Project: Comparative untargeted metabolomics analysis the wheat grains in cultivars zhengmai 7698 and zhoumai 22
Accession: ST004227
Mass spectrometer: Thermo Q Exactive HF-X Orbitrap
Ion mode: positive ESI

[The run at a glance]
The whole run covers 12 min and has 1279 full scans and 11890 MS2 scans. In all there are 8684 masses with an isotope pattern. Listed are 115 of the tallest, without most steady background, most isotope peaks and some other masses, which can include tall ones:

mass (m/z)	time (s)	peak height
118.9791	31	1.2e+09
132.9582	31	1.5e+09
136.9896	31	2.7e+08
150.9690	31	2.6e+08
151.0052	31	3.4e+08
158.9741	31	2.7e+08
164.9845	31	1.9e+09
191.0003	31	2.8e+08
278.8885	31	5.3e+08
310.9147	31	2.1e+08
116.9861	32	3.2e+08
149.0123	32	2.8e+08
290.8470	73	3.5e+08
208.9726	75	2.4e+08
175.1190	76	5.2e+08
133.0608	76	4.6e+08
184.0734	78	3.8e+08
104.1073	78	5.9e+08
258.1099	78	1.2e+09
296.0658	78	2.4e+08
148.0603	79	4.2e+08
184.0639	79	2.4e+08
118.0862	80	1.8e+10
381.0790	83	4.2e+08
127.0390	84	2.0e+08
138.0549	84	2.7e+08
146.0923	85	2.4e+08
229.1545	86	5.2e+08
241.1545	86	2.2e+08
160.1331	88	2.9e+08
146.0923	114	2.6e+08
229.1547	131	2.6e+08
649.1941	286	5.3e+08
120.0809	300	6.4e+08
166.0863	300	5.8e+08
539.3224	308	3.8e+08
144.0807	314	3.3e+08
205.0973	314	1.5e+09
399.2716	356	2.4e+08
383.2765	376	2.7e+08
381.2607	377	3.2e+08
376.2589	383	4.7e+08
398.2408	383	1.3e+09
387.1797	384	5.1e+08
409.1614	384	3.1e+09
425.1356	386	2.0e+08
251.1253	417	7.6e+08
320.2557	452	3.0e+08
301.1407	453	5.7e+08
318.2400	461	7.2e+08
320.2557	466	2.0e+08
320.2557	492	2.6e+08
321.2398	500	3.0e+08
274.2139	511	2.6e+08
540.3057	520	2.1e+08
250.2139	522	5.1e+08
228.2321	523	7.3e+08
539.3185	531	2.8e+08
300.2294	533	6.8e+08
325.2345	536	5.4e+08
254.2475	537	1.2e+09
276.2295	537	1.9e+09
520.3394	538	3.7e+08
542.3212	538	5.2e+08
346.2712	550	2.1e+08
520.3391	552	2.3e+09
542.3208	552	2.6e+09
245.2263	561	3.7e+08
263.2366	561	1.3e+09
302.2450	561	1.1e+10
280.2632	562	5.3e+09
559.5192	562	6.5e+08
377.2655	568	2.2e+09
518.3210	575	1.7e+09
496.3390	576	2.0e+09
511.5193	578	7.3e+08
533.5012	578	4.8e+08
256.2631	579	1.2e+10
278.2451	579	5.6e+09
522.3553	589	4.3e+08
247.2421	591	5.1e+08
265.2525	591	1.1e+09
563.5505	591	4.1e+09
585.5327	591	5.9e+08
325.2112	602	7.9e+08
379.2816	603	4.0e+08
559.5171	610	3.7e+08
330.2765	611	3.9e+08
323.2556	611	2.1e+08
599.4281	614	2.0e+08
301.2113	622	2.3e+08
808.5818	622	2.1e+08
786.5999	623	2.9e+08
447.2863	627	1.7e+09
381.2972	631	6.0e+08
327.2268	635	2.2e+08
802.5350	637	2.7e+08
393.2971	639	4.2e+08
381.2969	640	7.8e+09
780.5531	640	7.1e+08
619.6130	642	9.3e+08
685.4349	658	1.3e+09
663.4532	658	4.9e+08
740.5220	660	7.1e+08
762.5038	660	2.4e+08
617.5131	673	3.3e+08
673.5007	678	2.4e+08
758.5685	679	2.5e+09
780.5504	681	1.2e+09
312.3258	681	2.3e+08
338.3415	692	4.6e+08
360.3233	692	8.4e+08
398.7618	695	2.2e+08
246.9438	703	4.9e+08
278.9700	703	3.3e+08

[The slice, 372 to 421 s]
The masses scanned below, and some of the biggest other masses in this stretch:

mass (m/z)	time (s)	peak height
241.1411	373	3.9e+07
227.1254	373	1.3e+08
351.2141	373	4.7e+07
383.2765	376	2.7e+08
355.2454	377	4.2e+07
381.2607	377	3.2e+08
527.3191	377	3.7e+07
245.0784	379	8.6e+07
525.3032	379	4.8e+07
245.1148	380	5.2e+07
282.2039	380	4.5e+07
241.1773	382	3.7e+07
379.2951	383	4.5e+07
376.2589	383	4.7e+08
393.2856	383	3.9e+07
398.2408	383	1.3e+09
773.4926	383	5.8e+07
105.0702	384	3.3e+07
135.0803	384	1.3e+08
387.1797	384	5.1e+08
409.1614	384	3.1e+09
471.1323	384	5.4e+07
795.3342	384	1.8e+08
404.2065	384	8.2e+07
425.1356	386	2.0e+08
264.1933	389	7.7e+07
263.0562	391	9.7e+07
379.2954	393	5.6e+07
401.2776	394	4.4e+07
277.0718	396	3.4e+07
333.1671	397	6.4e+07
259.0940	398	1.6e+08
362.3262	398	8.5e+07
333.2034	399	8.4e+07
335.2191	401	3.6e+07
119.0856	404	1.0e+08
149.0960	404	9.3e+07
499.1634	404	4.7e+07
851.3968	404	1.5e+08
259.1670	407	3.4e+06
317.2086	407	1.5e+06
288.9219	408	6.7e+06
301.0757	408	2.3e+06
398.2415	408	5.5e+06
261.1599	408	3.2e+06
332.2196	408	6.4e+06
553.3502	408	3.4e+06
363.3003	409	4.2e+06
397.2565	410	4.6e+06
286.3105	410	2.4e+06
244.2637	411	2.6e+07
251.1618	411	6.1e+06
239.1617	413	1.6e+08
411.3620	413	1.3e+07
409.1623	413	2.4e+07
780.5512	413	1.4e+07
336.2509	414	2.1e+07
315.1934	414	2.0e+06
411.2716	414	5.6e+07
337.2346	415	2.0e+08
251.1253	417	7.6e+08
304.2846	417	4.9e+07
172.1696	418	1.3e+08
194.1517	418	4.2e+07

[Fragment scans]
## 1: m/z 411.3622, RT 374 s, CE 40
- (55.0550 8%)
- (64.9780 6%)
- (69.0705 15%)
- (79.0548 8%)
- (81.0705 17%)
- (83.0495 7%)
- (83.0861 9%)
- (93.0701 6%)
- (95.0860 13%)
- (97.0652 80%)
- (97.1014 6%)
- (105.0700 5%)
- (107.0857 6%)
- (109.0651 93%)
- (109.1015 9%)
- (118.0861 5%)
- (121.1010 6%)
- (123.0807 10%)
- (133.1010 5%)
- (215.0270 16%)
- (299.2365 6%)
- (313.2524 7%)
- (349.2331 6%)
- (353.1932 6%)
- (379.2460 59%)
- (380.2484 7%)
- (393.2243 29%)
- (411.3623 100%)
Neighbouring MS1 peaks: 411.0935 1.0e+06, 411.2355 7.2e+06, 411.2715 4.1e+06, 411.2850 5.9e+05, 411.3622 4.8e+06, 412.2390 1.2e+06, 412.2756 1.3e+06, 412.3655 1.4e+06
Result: Likely formula C29H46O ([M+H]+, ion C29H47O+). Class: Steroids and steroid derivatives.
Peak assignments: 411.3623 = C29H47O+ precursor; 313.2524 = C22H33O+ loss of C7H14; 299.2365 = C21H31O+; 133.1010 = C10H13+; 123.0807 = C8H11O+; 121.1010 = C9H13+; 109.1015 = C8H13+; 109.0651 = C7H9O+; 107.0857 = C8H11+; 105.0700 = C8H9+; 97.1014 = C7H13+; 97.0652 = C6H9O+; 95.0860 = C7H11+; 93.0701 = C7H9+; 83.0861 = C6H11+; 83.0495 = C5H7O+; 81.0705 = C6H9+; 79.0548 = C6H7+; 69.0705 = C5H9+; 55.0550 = C4H7+
Chance of each structure for C29H46O [M+H]+: Stigmasta-4,22-dien-3-one, CCC(C=CC(C)C1CCC2C3CCC4=CC(=O)CCC4(C)C3CCC12C)C(C)C: 15%; none of these: 85%

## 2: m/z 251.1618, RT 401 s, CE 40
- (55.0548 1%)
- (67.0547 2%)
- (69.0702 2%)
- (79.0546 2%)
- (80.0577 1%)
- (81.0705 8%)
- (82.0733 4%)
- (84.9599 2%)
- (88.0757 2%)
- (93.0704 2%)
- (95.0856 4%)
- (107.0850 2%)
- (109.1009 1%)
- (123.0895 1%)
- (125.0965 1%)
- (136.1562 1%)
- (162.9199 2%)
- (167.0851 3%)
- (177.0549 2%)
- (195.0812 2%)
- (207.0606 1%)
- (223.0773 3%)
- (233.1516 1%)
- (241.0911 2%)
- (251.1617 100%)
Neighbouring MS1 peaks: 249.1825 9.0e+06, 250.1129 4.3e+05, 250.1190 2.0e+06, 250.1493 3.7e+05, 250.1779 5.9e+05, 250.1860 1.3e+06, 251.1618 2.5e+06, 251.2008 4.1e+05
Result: Precursor loses H2O to 233.1516. By mass alone: 125.0965 C8H13O+, 109.1009 C8H13+, 95.0856 C7H11+, 88.0757 C4H10NO+, 81.0705 C6H9+, 69.0702 C5H9+, 67.0547 C5H7+, 55.0548 C4H7+.

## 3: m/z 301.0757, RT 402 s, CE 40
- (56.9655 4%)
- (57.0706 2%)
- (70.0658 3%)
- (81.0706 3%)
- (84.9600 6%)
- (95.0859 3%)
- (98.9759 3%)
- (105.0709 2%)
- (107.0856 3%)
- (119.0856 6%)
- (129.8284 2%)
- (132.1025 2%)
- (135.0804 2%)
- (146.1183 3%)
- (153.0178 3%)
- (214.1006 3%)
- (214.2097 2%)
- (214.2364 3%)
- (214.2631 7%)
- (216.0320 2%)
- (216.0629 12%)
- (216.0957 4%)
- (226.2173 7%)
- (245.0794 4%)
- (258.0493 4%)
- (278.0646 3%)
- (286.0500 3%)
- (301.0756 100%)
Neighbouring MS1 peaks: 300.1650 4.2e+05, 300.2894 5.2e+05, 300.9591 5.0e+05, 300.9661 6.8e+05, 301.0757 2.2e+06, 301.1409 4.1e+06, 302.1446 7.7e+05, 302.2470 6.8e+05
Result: By mass alone: 119.0856 C9H11+, 107.0856 C8H11+, 95.0859 C7H11+, 81.0706 C6H9+, 70.0658 C4H8N+, 57.0706 C4H9+. Often a marker: 70.0658 (proline immonium); isomers are possible. The spectrum may be mixed.

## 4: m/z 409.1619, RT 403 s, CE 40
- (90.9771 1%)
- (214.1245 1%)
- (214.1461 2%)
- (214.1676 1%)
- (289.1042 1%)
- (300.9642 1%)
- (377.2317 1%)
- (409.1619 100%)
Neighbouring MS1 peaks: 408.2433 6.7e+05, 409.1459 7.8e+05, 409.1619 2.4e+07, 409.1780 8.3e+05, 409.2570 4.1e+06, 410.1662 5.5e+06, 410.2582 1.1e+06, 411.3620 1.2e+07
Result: Tentative composition C22H26NaO6+. A better scan would help confirm this.

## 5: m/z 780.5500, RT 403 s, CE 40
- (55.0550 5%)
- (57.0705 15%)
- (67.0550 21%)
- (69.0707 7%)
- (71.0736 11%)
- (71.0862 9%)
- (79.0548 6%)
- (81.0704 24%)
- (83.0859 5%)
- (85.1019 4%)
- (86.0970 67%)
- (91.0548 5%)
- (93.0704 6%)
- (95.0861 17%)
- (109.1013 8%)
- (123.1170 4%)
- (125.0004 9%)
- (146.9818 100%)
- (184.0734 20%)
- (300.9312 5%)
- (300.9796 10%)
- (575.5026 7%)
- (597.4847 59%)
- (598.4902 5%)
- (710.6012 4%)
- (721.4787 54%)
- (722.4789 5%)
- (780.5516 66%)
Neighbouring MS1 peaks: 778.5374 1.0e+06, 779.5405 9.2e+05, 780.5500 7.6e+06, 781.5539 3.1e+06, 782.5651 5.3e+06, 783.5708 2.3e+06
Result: Likely formula C42H80NO8P ([M+Na]+, ion C42H80NNaO8P+). Class: Glycerophospholipids.
Peak assignments: 780.5516 = C42H80NNaO8P+ precursor; 721.4787 = C39H71NaO8P+ loss of C3H9N; 146.9818 = C2H5NaO4P+; 109.1013 = C8H13+; 95.0861 = C7H11+; 93.0704 = C7H9+; 91.0548 = C7H7+; 86.0970 = C5H12N+; 83.0859 = C6H11+; 81.0704 = C6H9+; 79.0548 = C6H7+; 71.0862 = C5H11+; 69.0707 = C5H9+; 67.0550 = C5H7+; 57.0705 = C4H9+; 55.0550 = C4H7+

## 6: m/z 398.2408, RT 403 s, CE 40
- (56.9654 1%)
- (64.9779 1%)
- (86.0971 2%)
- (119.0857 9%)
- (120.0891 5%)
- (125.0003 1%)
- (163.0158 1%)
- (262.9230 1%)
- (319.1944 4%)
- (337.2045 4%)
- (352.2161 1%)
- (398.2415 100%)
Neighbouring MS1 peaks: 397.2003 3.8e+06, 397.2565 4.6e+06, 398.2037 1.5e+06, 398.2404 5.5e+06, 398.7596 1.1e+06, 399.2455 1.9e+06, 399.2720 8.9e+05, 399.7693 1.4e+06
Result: [M+Na]+ of C21H33N3O3, probably CC(C)(C)C(=O)Nc1cc(NC(=O)C(C)(C)C)cc(NC(=O)C(C)(C)C)c1. This ion alone may not settle the call.
Peak assignments: 398.2415 = C21H33N3NaO3+ precursor; 119.0857 = C9H11+; 86.0971 = C5H12N+

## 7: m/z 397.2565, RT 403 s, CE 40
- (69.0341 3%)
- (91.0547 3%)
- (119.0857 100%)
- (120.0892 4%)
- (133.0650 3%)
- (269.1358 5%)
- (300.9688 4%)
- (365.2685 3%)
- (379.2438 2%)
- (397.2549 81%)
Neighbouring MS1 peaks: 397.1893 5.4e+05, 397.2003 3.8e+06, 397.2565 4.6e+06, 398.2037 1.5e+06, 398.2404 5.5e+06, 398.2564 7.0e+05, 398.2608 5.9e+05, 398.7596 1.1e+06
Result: Likely formula C20H38O6 ([M+Na]+, ion C20H38NaO6+). A better scan would help confirm this.
Peak assignments: 397.2549 = C20H38NaO6+ precursor; 269.1358 = C12H22NaO5+; 119.0857 = C9H11+

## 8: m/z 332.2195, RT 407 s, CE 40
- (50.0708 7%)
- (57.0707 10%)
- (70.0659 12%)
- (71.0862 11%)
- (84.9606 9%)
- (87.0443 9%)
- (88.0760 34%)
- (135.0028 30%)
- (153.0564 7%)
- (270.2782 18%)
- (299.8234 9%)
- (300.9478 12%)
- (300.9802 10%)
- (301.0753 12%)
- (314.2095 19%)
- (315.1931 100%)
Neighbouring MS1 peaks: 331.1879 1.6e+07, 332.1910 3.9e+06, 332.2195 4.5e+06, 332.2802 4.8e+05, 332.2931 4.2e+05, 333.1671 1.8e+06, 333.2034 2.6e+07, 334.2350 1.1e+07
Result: Precursor loses NH3 to 315.1931. By mass alone: 88.0760 C4H10NO+, 87.0443 C4H7O2+, 71.0862 C5H11+, 70.0659 C4H8N+, 57.0707 C4H9+. The spectrum may be mixed.

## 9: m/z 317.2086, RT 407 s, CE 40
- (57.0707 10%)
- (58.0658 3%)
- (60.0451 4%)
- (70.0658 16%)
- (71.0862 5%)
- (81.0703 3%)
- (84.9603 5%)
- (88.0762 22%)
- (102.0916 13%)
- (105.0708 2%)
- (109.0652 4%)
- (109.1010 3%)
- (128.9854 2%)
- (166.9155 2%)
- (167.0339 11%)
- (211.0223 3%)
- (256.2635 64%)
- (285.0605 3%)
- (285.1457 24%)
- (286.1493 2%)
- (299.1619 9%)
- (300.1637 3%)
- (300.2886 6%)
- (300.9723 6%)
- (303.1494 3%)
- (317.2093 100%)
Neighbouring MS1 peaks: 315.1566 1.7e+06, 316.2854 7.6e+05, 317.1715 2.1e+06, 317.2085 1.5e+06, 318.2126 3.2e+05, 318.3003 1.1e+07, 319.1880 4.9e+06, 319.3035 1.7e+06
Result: By mass alone: 109.0652 C7H9O+, 102.0916 C5H12NO+, 88.0762 C4H10NO+, 71.0862 C5H11+, 70.0658 C4H8N+, 60.0451 C2H6NO+, 57.0707 C4H9+. Often a marker: 70.0658 (proline immonium); isomers are possible. The spectrum may be mixed.

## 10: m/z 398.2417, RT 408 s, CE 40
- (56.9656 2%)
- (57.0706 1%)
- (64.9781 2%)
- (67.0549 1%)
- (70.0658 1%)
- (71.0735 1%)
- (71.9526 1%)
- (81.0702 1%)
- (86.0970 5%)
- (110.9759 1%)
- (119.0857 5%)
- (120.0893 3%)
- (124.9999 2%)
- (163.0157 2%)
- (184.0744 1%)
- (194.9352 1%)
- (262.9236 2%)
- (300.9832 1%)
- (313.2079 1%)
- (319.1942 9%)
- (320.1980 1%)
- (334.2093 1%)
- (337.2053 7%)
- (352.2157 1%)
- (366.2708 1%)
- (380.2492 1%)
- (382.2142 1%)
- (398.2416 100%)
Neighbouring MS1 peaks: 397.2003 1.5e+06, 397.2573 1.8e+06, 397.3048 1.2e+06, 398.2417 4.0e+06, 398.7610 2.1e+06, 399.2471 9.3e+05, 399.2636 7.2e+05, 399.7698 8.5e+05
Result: Ion formula C21H33N3NaO3+; adduct and structure open. This ion alone may not settle the call.

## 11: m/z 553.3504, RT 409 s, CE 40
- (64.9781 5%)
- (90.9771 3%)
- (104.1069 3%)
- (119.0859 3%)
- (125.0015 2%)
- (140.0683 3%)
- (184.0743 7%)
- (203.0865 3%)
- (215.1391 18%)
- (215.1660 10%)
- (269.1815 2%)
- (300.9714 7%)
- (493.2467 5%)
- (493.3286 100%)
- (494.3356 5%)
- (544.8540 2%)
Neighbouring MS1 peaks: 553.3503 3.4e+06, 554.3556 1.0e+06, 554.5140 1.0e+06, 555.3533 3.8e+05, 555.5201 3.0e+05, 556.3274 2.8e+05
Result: Likely formula C32H50O6 ([M+Na]+, ion C32H50NaO6+).
Peak assignments: 493.3286 = C30H46NaO4+ loss of C2H4O2

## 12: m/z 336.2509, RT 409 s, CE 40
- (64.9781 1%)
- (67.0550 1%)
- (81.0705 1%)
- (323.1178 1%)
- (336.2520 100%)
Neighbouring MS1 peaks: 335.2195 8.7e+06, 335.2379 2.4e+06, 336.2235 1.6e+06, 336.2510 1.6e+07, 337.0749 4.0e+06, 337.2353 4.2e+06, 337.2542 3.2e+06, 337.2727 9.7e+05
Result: Tentative composition C18H35NNaO3+. A better scan would help confirm this.

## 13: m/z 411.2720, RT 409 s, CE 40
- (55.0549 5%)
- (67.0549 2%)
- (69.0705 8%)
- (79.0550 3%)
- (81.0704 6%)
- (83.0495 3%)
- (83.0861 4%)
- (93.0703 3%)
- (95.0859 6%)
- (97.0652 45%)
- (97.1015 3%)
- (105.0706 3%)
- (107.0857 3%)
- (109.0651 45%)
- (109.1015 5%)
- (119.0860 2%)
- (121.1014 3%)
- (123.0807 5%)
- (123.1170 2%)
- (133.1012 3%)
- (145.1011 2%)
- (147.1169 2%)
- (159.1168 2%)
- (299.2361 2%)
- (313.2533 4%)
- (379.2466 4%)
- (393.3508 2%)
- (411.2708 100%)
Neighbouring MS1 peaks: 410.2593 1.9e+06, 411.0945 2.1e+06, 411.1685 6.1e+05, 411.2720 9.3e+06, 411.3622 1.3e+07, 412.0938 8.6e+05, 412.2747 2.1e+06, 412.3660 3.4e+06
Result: By mass alone: 147.1169 C11H15+, 133.1012 C10H13+, 123.0807 C8H11O+, 121.1014 C9H13+, 119.0860 C9H11+, 109.1015 C8H13+, 109.0651 C7H9O+, 107.0857 C8H11+, 105.0706 C8H9+, 97.1015 C7H13+, 97.0652 C6H9O+, 95.0859 C7H11+, 93.0703 C7H9+, 83.0861 C6H11+, 83.0495 C5H7O+, 81.0704 C6H9+, 79.0550 C6H7+, 69.0705 C5H9+, 55.0549 C4H7+. Candidate ion formulas, none certain: C27H39OS+, score 0.16. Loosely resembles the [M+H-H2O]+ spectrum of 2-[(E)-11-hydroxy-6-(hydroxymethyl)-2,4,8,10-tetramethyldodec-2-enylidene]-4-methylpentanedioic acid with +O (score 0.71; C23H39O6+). The spectrum may be mixed.

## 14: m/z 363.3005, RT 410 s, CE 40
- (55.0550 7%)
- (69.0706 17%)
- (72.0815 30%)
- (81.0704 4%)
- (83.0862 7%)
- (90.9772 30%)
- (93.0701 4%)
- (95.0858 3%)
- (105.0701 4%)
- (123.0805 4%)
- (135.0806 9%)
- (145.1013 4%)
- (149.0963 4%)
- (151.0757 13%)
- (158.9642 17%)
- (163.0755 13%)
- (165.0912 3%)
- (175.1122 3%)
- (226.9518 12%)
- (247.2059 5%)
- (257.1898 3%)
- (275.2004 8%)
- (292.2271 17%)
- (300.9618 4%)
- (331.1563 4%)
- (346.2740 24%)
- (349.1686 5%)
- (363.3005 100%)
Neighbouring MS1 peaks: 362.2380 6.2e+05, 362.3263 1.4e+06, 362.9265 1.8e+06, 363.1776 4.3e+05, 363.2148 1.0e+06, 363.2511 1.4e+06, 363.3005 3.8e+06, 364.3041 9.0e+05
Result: Likely formula C22H38N2O2 ([M+H]+, ion C22H39N2O2+). A better scan would help confirm this. The spectrum may be mixed.
Peak assignments: 363.3005 = C22H39N2O2+ precursor; 346.2740 = C22H36NO2+ loss of NH3; 292.2271 = C18H30NO2+ loss of C4H9N; 275.2004 = C18H27O2+ loss of C4H12N2; 247.2059 = C17H27O+; 175.1122 = C12H15O+; 165.0912 = C10H13O2+; 163.0755 = C10H11O2+; 151.0757 = C9H11O2+; 149.0963 = C10H13O+; 145.1013 = C11H13+; 135.0806 = C9H11O+; 123.0805 = C8H11O+; 105.0701 = C8H9+; 95.0858 = C7H11+; 93.0701 = C7H9+; 83.0862 = C6H11+; 81.0704 = C6H9+; 72.0815 = C4H10N+; 69.0706 = C5H9+; 55.0550 = C4H7+

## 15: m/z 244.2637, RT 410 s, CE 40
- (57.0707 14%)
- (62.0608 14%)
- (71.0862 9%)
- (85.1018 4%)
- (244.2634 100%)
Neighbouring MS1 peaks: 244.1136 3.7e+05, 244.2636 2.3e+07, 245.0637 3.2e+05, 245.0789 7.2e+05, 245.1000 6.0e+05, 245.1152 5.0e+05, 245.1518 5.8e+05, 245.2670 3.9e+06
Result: Likely formula C15H33NO ([M+H]+, ion C15H34NO+).
Peak assignments: 244.2634 = C15H34NO+ precursor; 85.1018 = C6H13+; 71.0862 = C5H11+; 62.0608 = C2H8NO+; 57.0707 = C4H9+
Chance of each structure for C15H33NO [M+H]+: 2-(tridecan-2-ylamino)ethanol, CCCCCCCCCCCC(C)NCCO: 16%; none of these: 84%

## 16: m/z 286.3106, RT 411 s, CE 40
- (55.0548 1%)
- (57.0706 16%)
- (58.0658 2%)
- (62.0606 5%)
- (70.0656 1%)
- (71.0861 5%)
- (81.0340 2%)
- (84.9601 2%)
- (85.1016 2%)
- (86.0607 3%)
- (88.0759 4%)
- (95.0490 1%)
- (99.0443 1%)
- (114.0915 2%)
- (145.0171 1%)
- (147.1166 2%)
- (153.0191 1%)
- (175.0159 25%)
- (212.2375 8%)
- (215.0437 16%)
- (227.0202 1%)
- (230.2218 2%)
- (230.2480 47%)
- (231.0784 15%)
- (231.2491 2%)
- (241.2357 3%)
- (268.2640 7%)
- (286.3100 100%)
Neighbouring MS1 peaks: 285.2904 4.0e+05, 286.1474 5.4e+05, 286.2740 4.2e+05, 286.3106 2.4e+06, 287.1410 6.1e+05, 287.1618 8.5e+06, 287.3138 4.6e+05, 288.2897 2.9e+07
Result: Likely formula C18H39NO ([M+H]+, ion C18H40NO+).
Peak assignments: 286.3100 = C18H40NO+ precursor; 230.2480 = C14H32NO+ loss of C4H8; 212.2375 = C14H30N+ loss of C4H10O; 88.0759 = C4H10NO+; 71.0861 = C5H11+; 62.0606 = C2H8NO+; 57.0706 = C4H9+

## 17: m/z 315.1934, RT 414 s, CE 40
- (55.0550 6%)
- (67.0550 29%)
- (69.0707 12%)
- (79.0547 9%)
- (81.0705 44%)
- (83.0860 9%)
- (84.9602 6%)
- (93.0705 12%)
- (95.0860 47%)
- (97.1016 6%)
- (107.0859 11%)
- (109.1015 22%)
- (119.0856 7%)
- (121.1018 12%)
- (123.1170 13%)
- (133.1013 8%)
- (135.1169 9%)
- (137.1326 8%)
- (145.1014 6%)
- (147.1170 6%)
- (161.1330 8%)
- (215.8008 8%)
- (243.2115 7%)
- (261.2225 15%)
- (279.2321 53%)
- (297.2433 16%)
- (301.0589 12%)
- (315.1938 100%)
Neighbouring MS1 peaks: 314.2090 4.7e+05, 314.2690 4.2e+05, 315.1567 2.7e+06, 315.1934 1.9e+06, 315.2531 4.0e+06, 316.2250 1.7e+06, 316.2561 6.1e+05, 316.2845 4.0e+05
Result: Tentative composition C18H28NaO3+. The spectrum may be mixed.
Peak assignments: 315.1938 = C18H28NaO3+ precursor; 161.1330 = C12H17+; 147.1170 = C11H15+; 145.1014 = C11H13+; 137.1326 = C10H17+; 135.1169 = C10H15+; 133.1013 = C10H13+; 123.1170 = C9H15+; 121.1018 = C9H13+; 119.0856 = C9H11+; 109.1015 = C8H13+; 107.0859 = C8H11+; 97.1016 = C7H13+; 95.0860 = C7H11+; 93.0705 = C7H9+; 83.0860 = C6H11+; 81.0705 = C6H9+; 79.0547 = C6H7+; 69.0707 = C5H9+; 67.0550 = C5H7+; 55.0550 = C4H7+

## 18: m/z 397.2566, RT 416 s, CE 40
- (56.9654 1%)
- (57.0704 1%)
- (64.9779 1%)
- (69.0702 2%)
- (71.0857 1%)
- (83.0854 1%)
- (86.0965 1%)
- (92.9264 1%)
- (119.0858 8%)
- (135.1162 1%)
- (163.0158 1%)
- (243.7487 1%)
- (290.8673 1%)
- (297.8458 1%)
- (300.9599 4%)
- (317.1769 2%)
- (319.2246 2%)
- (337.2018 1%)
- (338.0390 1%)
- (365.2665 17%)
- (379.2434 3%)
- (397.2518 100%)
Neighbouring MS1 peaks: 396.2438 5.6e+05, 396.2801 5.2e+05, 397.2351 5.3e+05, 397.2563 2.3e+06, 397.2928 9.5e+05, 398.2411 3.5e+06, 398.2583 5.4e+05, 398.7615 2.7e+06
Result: By mass alone: 119.0858 C9H11+, 86.0965 C5H12N+, 83.0854 C6H11+, 71.0857 C5H11+, 69.0702 C5H9+, 57.0704 C4H9+.

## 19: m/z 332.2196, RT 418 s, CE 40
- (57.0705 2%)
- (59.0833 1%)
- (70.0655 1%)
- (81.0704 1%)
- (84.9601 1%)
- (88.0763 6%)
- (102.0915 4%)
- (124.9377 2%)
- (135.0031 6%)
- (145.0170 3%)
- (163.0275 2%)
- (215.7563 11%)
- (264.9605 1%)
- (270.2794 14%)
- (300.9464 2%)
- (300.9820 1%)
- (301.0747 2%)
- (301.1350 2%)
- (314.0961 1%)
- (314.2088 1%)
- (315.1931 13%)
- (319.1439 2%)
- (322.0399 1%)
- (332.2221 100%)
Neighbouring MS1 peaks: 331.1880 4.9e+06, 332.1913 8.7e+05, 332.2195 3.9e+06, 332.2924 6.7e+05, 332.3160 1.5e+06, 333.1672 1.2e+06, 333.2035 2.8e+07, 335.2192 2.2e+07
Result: Tentative composition C20H30NO3+.

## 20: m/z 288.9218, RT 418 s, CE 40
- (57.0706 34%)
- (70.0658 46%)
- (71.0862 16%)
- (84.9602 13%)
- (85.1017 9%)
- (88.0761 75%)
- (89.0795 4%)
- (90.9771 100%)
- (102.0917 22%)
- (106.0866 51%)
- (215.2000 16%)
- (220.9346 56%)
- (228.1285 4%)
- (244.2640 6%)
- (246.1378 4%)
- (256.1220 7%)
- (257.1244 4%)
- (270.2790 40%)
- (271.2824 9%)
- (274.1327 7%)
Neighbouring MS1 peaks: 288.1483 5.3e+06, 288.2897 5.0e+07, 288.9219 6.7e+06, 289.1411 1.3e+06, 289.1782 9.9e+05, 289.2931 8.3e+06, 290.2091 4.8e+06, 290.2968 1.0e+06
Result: Likely inorganic or metal-containing ion. A better scan would help confirm this. The spectrum may be mixed.

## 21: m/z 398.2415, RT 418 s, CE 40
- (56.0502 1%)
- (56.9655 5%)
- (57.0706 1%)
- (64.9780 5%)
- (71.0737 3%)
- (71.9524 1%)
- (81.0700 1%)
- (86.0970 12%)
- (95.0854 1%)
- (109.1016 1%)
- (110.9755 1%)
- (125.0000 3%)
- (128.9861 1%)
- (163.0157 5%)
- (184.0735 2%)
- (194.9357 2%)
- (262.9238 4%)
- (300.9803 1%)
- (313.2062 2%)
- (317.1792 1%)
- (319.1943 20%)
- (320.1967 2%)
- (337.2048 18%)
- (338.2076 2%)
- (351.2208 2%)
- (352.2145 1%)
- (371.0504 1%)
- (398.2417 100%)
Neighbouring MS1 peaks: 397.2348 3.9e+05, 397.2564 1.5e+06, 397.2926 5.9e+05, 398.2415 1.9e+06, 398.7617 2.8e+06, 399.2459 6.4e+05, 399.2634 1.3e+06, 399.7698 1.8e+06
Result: By mass alone: 86.0970 C5H12N+, 57.0706 C4H9+. The spectrum may be mixed.

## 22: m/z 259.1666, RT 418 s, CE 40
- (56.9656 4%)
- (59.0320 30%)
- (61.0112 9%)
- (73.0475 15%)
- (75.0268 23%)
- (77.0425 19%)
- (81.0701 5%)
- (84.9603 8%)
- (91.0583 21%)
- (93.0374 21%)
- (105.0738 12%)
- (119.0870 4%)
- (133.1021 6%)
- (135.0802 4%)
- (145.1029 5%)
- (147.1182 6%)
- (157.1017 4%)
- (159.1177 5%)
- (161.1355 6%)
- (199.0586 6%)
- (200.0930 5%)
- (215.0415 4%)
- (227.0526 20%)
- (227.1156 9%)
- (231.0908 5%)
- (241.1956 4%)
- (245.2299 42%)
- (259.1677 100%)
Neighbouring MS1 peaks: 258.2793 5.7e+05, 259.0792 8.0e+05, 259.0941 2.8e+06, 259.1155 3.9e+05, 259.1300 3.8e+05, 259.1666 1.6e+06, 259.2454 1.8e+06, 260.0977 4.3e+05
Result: Tentative composition C15H24NaO2+. This ion alone may not settle the call. The spectrum may be mixed.

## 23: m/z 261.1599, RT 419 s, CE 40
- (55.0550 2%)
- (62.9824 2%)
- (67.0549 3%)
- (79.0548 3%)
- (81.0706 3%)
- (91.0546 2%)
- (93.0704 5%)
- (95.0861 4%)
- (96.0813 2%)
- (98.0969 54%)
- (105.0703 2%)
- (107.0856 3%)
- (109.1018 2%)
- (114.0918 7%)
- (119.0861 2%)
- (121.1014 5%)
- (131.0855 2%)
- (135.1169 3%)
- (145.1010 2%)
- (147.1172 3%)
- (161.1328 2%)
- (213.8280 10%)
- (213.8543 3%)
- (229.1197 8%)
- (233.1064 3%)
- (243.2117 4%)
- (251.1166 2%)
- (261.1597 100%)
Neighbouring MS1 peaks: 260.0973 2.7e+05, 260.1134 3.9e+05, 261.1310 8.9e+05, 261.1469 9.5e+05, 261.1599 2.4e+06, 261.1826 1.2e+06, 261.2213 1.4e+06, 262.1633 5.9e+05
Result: Likely formula C15H20N2O2 ([M+H]+, ion C15H21N2O2+). The spectrum may be mixed.
Peak assignments: 261.1597 = C15H21N2O2+ precursor; 147.1172 = C11H15+; 145.1010 = C11H13+; 135.1169 = C10H15+; 121.1014 = C9H13+; 114.0918 = C6H12NO+; 107.0856 = C8H11+; 98.0969 = C6H12N+; 95.0861 = C7H11+; 93.0704 = C7H9+; 81.0706 = C6H9+; 79.0548 = C6H7+; 67.0549 = C5H7+

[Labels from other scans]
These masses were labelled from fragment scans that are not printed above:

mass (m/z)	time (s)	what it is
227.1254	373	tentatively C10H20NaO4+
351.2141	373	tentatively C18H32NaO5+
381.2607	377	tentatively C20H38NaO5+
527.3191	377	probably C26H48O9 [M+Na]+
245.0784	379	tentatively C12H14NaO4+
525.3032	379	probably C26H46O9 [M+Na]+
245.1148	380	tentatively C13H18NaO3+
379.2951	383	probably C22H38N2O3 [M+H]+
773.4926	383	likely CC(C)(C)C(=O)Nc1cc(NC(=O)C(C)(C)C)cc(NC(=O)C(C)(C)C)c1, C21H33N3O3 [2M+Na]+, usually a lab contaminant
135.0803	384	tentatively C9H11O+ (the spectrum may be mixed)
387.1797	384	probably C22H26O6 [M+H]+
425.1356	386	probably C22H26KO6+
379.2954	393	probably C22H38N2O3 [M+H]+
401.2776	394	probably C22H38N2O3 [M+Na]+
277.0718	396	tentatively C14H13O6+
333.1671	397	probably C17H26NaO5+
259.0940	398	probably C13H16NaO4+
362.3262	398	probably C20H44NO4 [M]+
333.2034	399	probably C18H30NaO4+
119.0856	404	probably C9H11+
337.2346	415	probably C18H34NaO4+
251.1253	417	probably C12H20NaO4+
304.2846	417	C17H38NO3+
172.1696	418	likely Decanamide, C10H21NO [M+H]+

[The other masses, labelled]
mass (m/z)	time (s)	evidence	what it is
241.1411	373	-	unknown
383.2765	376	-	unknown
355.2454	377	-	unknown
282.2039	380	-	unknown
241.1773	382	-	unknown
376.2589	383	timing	probably [M+H]+ of the molecule that gives 773.4926 (C21H33N3O3), usually a lab contaminant
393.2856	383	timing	probably [M+NH4]+ of the molecule that gives 773.4926 (C21H33N3O3), usually a lab contaminant
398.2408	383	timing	probably [M+Na]+ of the molecule that gives 773.4926 (C21H33N3O3), usually a lab contaminant
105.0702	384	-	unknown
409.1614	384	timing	probably [M+Na]+ of the molecule that gives 387.1797 (C22H26O6)
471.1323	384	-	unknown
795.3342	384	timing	probably [2M+Na]+ of the molecule that gives 387.1797 (C22H26O6)
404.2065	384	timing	probably [M+NH4]+ of the molecule that gives 387.1797 (C22H26O6)
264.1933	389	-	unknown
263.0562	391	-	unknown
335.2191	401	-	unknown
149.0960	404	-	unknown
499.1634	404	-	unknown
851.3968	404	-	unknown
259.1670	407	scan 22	tentatively C15H24NaO2+ (the spectrum may be mixed)
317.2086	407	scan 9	unknown
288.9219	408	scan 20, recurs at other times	probably an inorganic or metal-containing ion (perhaps background, or a peak's tail)
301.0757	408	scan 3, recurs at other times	unknown (perhaps background, or a peak's tail)
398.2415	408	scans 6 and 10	likely CC(C)(C)C(=O)Nc1cc(NC(=O)C(C)(C)C)cc(NC(=O)C(C)(C)C)c1, C21H33N3O3 [M+Na]+, usually a lab contaminant
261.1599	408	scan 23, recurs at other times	probably C15H20N2O2 [M+H]+ (the spectrum may be mixed) (perhaps background, or a peak's tail)
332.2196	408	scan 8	unknown
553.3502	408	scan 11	probably C32H50O6 [M+Na]+
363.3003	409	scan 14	probably C22H38N2O2 [M+H]+ (the spectrum may be mixed)
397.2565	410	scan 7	probably C20H38O6 [M+Na]+
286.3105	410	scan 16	probably C18H39NO [M+H]+
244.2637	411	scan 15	probably C15H33NO [M+H]+
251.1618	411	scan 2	unknown
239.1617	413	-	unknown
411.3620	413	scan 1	probably C29H46O [M+H]+
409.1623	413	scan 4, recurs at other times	tentatively C22H26NaO6+ (perhaps background, or a peak's tail)
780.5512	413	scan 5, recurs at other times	probably C42H80NO8P [M+Na]+ (perhaps background, or a peak's tail)
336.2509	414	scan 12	tentatively C18H35NNaO3+
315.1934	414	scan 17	tentatively C18H28NaO3+ (the spectrum may be mixed)
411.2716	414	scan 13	unknown
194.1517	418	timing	probably [M+Na]+ of the molecule that gives 172.1696 (likely Decanamide)

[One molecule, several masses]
- At 383 s, 4 masses probably come from one molecule, likely CC(C)(C)C(=O)Nc1cc(NC(=O)C(C)(C)C)cc(NC(=O)C(C)(C)C)c1 (C21H33N3O3), usually a lab contaminant: 773.4926 [2M+Na]+, 376.2589 [M+H]+, 398.2408 [M+Na]+ and 393.2856 [M+NH4]+.
- At 384 s, 4 masses probably come from one molecule, C22H26O6: 387.1797 [M+H]+, 409.1614 [M+Na]+, 404.2065 [M+NH4]+ and 795.3342 [2M+Na]+.
- At 418 s, 2 masses probably come from one molecule, likely Decanamide (C10H21NO): 172.1696 [M+H]+ and 194.1517 [M+Na]+.